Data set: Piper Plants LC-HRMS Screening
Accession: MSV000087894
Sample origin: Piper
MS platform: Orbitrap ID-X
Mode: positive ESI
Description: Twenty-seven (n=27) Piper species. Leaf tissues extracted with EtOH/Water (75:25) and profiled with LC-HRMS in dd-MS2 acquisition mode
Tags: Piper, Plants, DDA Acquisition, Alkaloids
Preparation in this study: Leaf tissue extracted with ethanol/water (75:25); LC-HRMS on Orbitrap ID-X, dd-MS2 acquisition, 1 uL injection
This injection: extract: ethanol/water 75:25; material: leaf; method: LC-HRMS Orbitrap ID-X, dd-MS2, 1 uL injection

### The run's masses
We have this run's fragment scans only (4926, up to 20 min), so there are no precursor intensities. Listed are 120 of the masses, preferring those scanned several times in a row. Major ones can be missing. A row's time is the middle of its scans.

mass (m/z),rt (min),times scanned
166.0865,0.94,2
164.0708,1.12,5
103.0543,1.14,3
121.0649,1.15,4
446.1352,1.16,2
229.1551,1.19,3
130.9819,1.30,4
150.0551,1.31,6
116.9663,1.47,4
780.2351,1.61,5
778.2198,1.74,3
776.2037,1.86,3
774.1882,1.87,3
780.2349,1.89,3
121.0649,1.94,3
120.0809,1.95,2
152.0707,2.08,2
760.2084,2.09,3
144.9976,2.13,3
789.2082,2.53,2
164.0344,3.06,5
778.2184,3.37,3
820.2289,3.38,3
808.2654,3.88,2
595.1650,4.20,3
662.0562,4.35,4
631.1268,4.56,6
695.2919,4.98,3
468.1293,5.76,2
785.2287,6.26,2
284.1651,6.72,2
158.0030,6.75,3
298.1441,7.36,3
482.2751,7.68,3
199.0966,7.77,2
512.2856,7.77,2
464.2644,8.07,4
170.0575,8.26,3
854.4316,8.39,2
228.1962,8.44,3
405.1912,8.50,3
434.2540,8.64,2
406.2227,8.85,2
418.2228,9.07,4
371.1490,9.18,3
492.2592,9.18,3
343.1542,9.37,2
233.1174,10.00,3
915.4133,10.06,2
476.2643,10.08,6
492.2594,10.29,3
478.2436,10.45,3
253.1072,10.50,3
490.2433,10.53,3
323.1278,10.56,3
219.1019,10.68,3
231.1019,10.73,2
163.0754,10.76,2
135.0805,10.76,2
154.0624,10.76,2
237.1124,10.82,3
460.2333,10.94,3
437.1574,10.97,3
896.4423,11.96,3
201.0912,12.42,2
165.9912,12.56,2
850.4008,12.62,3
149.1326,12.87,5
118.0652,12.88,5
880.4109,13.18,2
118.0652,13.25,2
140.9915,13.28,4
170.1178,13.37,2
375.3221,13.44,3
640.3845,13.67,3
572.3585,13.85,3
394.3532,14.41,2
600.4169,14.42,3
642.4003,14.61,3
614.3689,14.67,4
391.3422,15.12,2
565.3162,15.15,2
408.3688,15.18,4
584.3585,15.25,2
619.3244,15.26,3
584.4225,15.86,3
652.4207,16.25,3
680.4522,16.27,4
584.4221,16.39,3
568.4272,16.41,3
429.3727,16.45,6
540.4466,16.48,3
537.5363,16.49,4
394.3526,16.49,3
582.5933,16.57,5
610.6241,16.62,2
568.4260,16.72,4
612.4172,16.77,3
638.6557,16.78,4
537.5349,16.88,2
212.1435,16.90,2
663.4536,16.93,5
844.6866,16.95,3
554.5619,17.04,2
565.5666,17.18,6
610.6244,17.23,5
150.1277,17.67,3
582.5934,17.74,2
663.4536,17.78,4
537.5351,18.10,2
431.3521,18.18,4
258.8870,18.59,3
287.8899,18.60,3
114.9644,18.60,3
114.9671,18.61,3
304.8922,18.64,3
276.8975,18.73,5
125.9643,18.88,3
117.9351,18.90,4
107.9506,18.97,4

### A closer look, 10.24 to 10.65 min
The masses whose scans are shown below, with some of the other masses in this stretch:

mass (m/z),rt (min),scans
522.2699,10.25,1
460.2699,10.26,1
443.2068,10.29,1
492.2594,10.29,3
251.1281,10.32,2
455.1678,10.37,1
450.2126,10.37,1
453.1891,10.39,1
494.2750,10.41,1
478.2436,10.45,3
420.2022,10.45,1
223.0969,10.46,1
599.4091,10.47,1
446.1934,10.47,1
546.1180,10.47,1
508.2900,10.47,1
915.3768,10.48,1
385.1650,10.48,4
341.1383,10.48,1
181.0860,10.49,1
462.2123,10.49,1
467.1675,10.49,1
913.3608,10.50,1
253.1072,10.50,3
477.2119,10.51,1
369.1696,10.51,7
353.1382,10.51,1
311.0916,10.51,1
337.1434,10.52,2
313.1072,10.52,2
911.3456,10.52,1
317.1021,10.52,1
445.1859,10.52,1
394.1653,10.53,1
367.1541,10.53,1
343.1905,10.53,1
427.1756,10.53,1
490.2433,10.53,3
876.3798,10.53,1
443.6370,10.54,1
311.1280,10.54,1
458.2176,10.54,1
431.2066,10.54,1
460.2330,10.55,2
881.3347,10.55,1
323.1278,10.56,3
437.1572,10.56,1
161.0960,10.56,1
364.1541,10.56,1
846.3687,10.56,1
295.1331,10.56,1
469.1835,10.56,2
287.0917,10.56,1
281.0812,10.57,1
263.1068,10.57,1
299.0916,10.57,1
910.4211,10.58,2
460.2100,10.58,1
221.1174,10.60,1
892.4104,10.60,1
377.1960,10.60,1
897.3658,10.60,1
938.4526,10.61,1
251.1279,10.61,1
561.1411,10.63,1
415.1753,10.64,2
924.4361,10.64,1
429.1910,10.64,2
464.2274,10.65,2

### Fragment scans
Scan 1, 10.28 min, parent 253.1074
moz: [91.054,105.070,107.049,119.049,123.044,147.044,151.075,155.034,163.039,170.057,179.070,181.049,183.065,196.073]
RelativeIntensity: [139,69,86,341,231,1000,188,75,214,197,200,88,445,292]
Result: Peaks explained: 183.065 C9H11O4+, 147.044 C9H7O2+, 123.044 C7H7O2+, 119.049 C8H7O+. Ion C13H17O5+, likely [M+H]+ of C13H16O5; structure open. Confidence 0.98.

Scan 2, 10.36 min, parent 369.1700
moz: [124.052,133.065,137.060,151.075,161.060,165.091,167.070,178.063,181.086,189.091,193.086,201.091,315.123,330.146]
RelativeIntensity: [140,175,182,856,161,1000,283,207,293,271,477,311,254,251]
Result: Fragments: 201.091 C13H13O2+, 193.086 C11H13O3+, 181.086 C10H13O3+, 167.070 C9H11O3+, 165.091 C10H13O2+, 151.075 C9H11O2+. Tentative composition C22H25O5+. Confidence 0.78.

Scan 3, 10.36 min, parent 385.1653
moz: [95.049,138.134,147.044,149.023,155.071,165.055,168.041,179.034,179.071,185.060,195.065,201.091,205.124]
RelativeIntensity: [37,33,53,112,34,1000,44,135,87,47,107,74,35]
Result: Tentative composition C22H25O6+. Confidence 0.70.

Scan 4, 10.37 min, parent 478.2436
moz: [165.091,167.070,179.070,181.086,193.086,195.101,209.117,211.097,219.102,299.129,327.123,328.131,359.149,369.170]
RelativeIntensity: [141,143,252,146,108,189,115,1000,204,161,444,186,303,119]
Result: Ion C25H36NO8+, likely [M+NH4]+ of C25H32O8; structure open. Confidence 0.99.

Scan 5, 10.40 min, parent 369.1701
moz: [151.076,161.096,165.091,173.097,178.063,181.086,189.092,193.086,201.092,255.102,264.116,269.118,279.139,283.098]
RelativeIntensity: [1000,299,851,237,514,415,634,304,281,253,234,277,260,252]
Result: Tentative composition C22H25O5+. Confidence 0.78.

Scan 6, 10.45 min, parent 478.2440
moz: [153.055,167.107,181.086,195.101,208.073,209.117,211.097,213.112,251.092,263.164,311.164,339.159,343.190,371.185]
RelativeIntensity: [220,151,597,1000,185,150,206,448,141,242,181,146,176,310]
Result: Tentative composition C25H36NO8+. Confidence 0.59.

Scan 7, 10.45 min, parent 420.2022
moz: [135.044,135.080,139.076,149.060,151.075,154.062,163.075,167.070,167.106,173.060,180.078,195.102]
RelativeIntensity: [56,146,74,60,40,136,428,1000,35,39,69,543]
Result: Ion C22H30NO7+, likely [M+NH4]+ of C22H26O7; structure open. Confidence 0.98.

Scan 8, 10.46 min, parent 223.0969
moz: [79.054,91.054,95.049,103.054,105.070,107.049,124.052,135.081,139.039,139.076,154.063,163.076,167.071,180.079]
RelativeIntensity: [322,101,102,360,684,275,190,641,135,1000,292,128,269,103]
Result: Composition C12H15O4+; not identified further. Confidence 1.00.

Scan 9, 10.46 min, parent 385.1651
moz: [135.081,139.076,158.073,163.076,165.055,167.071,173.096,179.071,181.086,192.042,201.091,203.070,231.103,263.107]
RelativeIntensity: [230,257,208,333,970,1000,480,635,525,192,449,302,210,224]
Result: Ion C22H25O6+, likely [M+H]+ of C22H24O6; structure open. Confidence 0.80.
Possible structures for C22H26O7 [M+H-H2O]+ (probability): COc1cc(C2OC(c3cc(OC)c4c(c3)OCO4)C(C)C2C)cc(OC)c1O, p=15%; beilschminol A, rel-, COc1cc(C2OC(c3cc(OC)c4c(c3)OCO4)C(C)C2C)cc(O)c1OC, p=9%; other, p=76%

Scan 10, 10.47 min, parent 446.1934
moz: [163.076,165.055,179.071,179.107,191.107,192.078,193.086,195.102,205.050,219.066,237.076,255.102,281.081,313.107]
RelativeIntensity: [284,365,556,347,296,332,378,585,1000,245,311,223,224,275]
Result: Candidate ion formulas, none certain: C20H33NO8P+ 0.10.

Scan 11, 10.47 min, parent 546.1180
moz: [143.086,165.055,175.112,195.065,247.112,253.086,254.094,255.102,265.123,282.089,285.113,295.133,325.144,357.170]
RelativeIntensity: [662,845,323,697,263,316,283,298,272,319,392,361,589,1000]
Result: Small ions: 143.086 C11H11+.

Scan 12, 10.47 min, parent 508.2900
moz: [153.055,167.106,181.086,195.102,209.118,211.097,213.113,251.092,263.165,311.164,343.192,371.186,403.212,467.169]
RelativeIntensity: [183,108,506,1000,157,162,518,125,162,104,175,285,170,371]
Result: Tentative composition C27H42NO8+. The call may need more than this one scan. Confidence 0.56.

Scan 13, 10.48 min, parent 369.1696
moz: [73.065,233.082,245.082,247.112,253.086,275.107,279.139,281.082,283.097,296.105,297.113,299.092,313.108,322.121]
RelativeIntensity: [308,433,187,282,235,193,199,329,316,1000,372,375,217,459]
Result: Fragments: 299.092 C17H15O5+, 233.082 C13H13O4+. Tentative composition C22H25O5+. Confidence 0.83.

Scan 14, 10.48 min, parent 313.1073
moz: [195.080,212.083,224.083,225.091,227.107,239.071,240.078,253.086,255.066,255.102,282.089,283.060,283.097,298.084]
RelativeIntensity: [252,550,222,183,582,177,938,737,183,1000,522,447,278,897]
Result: Composition C18H17O5+; not identified further. May be an in-source fragment. Confidence 0.99.

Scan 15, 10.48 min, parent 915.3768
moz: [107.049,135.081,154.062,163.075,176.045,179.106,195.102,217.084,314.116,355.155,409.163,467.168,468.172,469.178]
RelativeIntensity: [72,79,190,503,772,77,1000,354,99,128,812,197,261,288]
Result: Small ions: 135.081 C9H11O+, 107.049 C7H7O+.

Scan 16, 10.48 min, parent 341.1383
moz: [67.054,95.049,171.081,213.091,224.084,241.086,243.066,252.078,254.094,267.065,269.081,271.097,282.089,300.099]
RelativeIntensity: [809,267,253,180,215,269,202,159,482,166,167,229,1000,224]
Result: Fragments: 271.097 C16H15O4+, 243.066 C14H11O4+, 241.086 C15H13O3+, 171.081 C12H11O+, 95.049 C6H7O+, 67.054 C5H7+. Composition C20H21O5+; not identified further. Confidence 0.90.

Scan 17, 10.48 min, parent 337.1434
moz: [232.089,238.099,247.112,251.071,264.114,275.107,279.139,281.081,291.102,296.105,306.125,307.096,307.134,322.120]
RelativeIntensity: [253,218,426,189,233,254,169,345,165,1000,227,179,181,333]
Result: Assigned product ions: 281.081 C17H13O4+, 275.107 C19H15O2+, 247.112 C18H15O+. Composition C21H21O4+; not identified further. Confidence 0.99.

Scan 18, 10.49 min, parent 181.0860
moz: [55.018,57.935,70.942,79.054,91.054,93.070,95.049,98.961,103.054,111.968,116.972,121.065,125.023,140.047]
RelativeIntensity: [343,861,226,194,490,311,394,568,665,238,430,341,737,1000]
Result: Mass differences fit C4H8 to 125.023, C2H4O2 to 121.065. Peaks explained: 125.023 C6H5O3+, 103.054 C8H7+, 95.049 C6H7O+, 91.054 C7H7+. Ion C10H13O3+, likely [M+H]+ of C10H12O3; structure open. Confidence 0.81.

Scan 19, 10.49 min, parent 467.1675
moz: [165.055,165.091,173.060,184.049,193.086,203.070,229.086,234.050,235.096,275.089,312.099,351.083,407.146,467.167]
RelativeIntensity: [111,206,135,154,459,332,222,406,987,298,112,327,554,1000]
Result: Mass differences fit C2H4O2 to 407.146. Assigned product ions: 407.146 C22H24NaO6+, 235.096 C13H15O4+, 193.086 C11H13O3+. Tentative composition C24H28NaO8+. Confidence 0.67.
Possible structures for C24H28O8 [M+Na]+ (probability): C=CCc1cc(OC)c(OC(C)C(OC(C)=O)c2cc(OC)c3c(c2)OCO3)c(OC)c1, p=6%; C=CCc1cc(OC)c(OC(C)C(OC(C)=O)c2ccc(OC(C)=O)c(O)c2)c(OC)c1 (in silico), p=4%; 5-Acetoxymatairesinol dimethyl ether, COc1ccc(CC2C(=O)OCC2C(OC(C)=O)c2ccc(OC)c(OC)c2)cc1OC, p=3%; other, p=87%

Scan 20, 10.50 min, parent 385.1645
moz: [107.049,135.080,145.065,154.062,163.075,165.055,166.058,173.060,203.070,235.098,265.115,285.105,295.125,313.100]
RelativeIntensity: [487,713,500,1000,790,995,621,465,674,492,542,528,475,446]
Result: Assigned ions: 165.055 C9H9O3+, 163.075 C10H11O2+, 135.080 C9H11O+. Tentative composition C22H25O6+.

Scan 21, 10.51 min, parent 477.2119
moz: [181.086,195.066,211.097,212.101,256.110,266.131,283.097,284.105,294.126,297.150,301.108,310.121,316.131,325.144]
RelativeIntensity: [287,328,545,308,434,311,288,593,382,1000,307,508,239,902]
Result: Assigned product ions: 325.144 C20H21O4+, 211.097 C11H15O4+. Tentative composition C25H33O9+. Confidence 0.83.

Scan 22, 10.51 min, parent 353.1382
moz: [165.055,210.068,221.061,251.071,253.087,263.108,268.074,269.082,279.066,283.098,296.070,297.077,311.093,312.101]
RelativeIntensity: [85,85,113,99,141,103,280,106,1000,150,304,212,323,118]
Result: Composition C21H21O5+; not identified further. This scan alone may not settle the call.

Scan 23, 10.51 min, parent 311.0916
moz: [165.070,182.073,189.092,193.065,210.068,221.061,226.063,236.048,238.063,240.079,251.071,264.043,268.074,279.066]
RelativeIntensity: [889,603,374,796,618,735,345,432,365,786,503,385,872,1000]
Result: Mass differences fit C2H4O2 to 251.071. Composition C18H15O5+; not identified further.

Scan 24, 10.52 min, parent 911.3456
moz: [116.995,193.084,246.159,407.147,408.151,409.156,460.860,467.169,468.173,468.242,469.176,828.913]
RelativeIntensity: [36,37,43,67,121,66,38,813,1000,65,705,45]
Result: Fragments: 467.169 C26H27O8+, 407.147 C22H24NaO6+. Tentative composition C48H56NaO16+. Confidence 0.73.

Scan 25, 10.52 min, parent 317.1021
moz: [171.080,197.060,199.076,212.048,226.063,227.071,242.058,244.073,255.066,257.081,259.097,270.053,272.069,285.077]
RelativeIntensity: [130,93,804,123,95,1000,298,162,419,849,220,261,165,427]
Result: Mass differences fit C2H4O2 to 257.081. Fragment formulas: 257.081 C15H13O4+, 227.071 C14H11O3+. Ion C17H17O6+, likely [M+H]+ of C17H16O6; structure open. Confidence 0.78.

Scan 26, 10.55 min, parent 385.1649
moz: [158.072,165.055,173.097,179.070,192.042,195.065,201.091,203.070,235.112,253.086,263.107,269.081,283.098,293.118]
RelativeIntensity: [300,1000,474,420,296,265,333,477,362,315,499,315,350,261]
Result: Assigned ions: 263.107 C18H15O2+, 235.112 C17H15O+, 203.070 C12H11O3+, 179.070 C10H11O3+, 173.097 C12H13O+, 165.055 C9H9O3+. Tentative composition C22H25O6+. Confidence 0.81.

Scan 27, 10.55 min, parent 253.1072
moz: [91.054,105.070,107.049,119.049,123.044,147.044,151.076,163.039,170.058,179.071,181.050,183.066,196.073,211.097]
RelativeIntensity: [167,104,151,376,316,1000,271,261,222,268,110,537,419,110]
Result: Assigned ions: 183.066 C9H11O4+, 147.044 C9H7O2+. Ion C13H17O5+, likely [M+H]+ of C13H16O5; structure open. Confidence 0.98.

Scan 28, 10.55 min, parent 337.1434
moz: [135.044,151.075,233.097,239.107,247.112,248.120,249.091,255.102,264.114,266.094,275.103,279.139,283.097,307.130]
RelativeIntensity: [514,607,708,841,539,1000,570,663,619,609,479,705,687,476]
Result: Assigned ions: 255.102 C16H15O3+, 239.107 C16H15O2+, 233.097 C17H13O+, 151.075 C9H11O2+. Tentative composition C21H21O4+. Confidence 0.83.

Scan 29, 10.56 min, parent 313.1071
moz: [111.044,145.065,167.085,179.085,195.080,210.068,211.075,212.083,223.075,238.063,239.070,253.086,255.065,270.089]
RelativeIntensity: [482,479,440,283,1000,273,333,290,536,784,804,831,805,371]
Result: Fragment formulas: 255.065 C15H11O4+, 253.086 C16H13O3+, 239.070 C15H11O3+, 195.080 C14H11O+. Composition C18H17O5+; not identified further. May be an in-source fragment. Confidence 0.99.

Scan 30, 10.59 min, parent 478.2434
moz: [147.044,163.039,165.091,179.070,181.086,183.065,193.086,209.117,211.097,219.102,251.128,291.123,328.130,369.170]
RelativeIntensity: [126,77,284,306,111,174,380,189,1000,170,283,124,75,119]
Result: Ion C25H36NO8+, likely [M+NH4]+ of C25H32O8; structure open. Confidence 0.96.

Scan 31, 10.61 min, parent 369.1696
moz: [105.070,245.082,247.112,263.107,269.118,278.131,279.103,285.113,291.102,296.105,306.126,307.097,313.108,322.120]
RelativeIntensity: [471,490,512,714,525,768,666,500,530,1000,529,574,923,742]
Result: Fragments: 291.102 C19H15O3+, 269.118 C17H17O3+, 263.107 C18H15O2+, 247.112 C18H15O+. Ion C22H25O5+, likely [M+H]+ of C22H24O5; structure open. Confidence 0.78.

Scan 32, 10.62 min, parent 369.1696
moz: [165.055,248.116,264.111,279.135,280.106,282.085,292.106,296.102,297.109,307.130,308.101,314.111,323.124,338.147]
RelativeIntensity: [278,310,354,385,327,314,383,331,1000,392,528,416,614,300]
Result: Tentative composition C22H25O5+. This scan alone may not settle the call. Some main peaks are unassigned, so the spectrum may be mixed.

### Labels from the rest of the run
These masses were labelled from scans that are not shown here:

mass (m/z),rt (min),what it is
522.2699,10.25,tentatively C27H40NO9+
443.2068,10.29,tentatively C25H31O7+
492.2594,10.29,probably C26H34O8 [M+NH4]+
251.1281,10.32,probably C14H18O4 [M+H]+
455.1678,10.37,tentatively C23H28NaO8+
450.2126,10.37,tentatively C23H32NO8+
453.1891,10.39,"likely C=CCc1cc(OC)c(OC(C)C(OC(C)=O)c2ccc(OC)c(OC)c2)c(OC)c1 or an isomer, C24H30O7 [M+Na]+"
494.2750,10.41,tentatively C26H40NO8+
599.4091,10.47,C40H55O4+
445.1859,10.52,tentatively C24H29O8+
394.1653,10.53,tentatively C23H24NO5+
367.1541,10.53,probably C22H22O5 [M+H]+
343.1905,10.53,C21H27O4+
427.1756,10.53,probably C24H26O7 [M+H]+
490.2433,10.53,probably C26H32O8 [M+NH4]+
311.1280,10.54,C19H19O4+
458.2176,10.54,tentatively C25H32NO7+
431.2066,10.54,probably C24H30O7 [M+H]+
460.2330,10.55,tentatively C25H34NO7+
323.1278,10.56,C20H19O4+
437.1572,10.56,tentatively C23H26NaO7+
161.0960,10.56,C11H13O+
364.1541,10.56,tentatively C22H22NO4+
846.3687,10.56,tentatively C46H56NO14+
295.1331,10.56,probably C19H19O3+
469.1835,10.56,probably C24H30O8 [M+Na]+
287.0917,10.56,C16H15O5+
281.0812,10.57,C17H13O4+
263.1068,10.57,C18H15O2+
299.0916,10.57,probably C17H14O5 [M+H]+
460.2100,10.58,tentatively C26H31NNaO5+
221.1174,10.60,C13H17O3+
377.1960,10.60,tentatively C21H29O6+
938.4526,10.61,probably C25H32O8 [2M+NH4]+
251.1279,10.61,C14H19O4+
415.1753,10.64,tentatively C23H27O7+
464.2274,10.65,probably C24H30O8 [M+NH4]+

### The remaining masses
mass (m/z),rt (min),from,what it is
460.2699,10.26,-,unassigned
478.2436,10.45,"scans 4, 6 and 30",probably C25H32O8 [M+NH4]+
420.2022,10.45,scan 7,probably C22H26O7 [M+NH4]+
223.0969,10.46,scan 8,C12H15O4+
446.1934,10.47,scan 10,unassigned
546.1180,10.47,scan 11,unassigned
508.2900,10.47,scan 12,tentatively C27H42NO8+
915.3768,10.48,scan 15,unassigned
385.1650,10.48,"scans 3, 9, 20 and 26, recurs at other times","probably C22H24O6 [M+H]+ (perhaps background, or a peak's tail)"
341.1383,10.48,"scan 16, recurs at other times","C20H21O5+ (perhaps background, or a peak's tail)"
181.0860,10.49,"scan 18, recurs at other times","probably C10H12O3 [M+H]+ (perhaps background, or a peak's tail)"
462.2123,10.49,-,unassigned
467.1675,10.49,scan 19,tentatively C24H28NaO8+
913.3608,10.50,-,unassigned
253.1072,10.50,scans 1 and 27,probably C13H16O5 [M+H]+
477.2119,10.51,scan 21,tentatively C25H33O9+
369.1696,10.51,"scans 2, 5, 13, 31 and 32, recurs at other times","probably C22H24O5 [M+H]+ (perhaps background, or a peak's tail)"
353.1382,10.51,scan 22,probably C21H21O5+
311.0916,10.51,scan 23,probably C18H15O5+
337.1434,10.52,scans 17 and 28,C21H21O4+
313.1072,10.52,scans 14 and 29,C18H17O5+
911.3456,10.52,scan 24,tentatively C48H56NaO16+
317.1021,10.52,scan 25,probably C17H16O6 [M+H]+
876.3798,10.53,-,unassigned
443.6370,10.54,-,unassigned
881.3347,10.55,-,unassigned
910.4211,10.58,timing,probably [2M+NH4]+ of the molecule that gives 464.2274 (C24H30O8)
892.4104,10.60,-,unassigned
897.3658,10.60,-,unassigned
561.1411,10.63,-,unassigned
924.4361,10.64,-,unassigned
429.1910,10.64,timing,probably [M+H-H2O]+ of the molecule that gives 464.2274 (C24H30O8)

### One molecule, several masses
- At 10.65 min, 3 masses probably come from one molecule, C24H30O8: 464.2274 [M+NH4]+, 429.1910 [M+H-H2O]+ and 910.4211 [2M+NH4]+.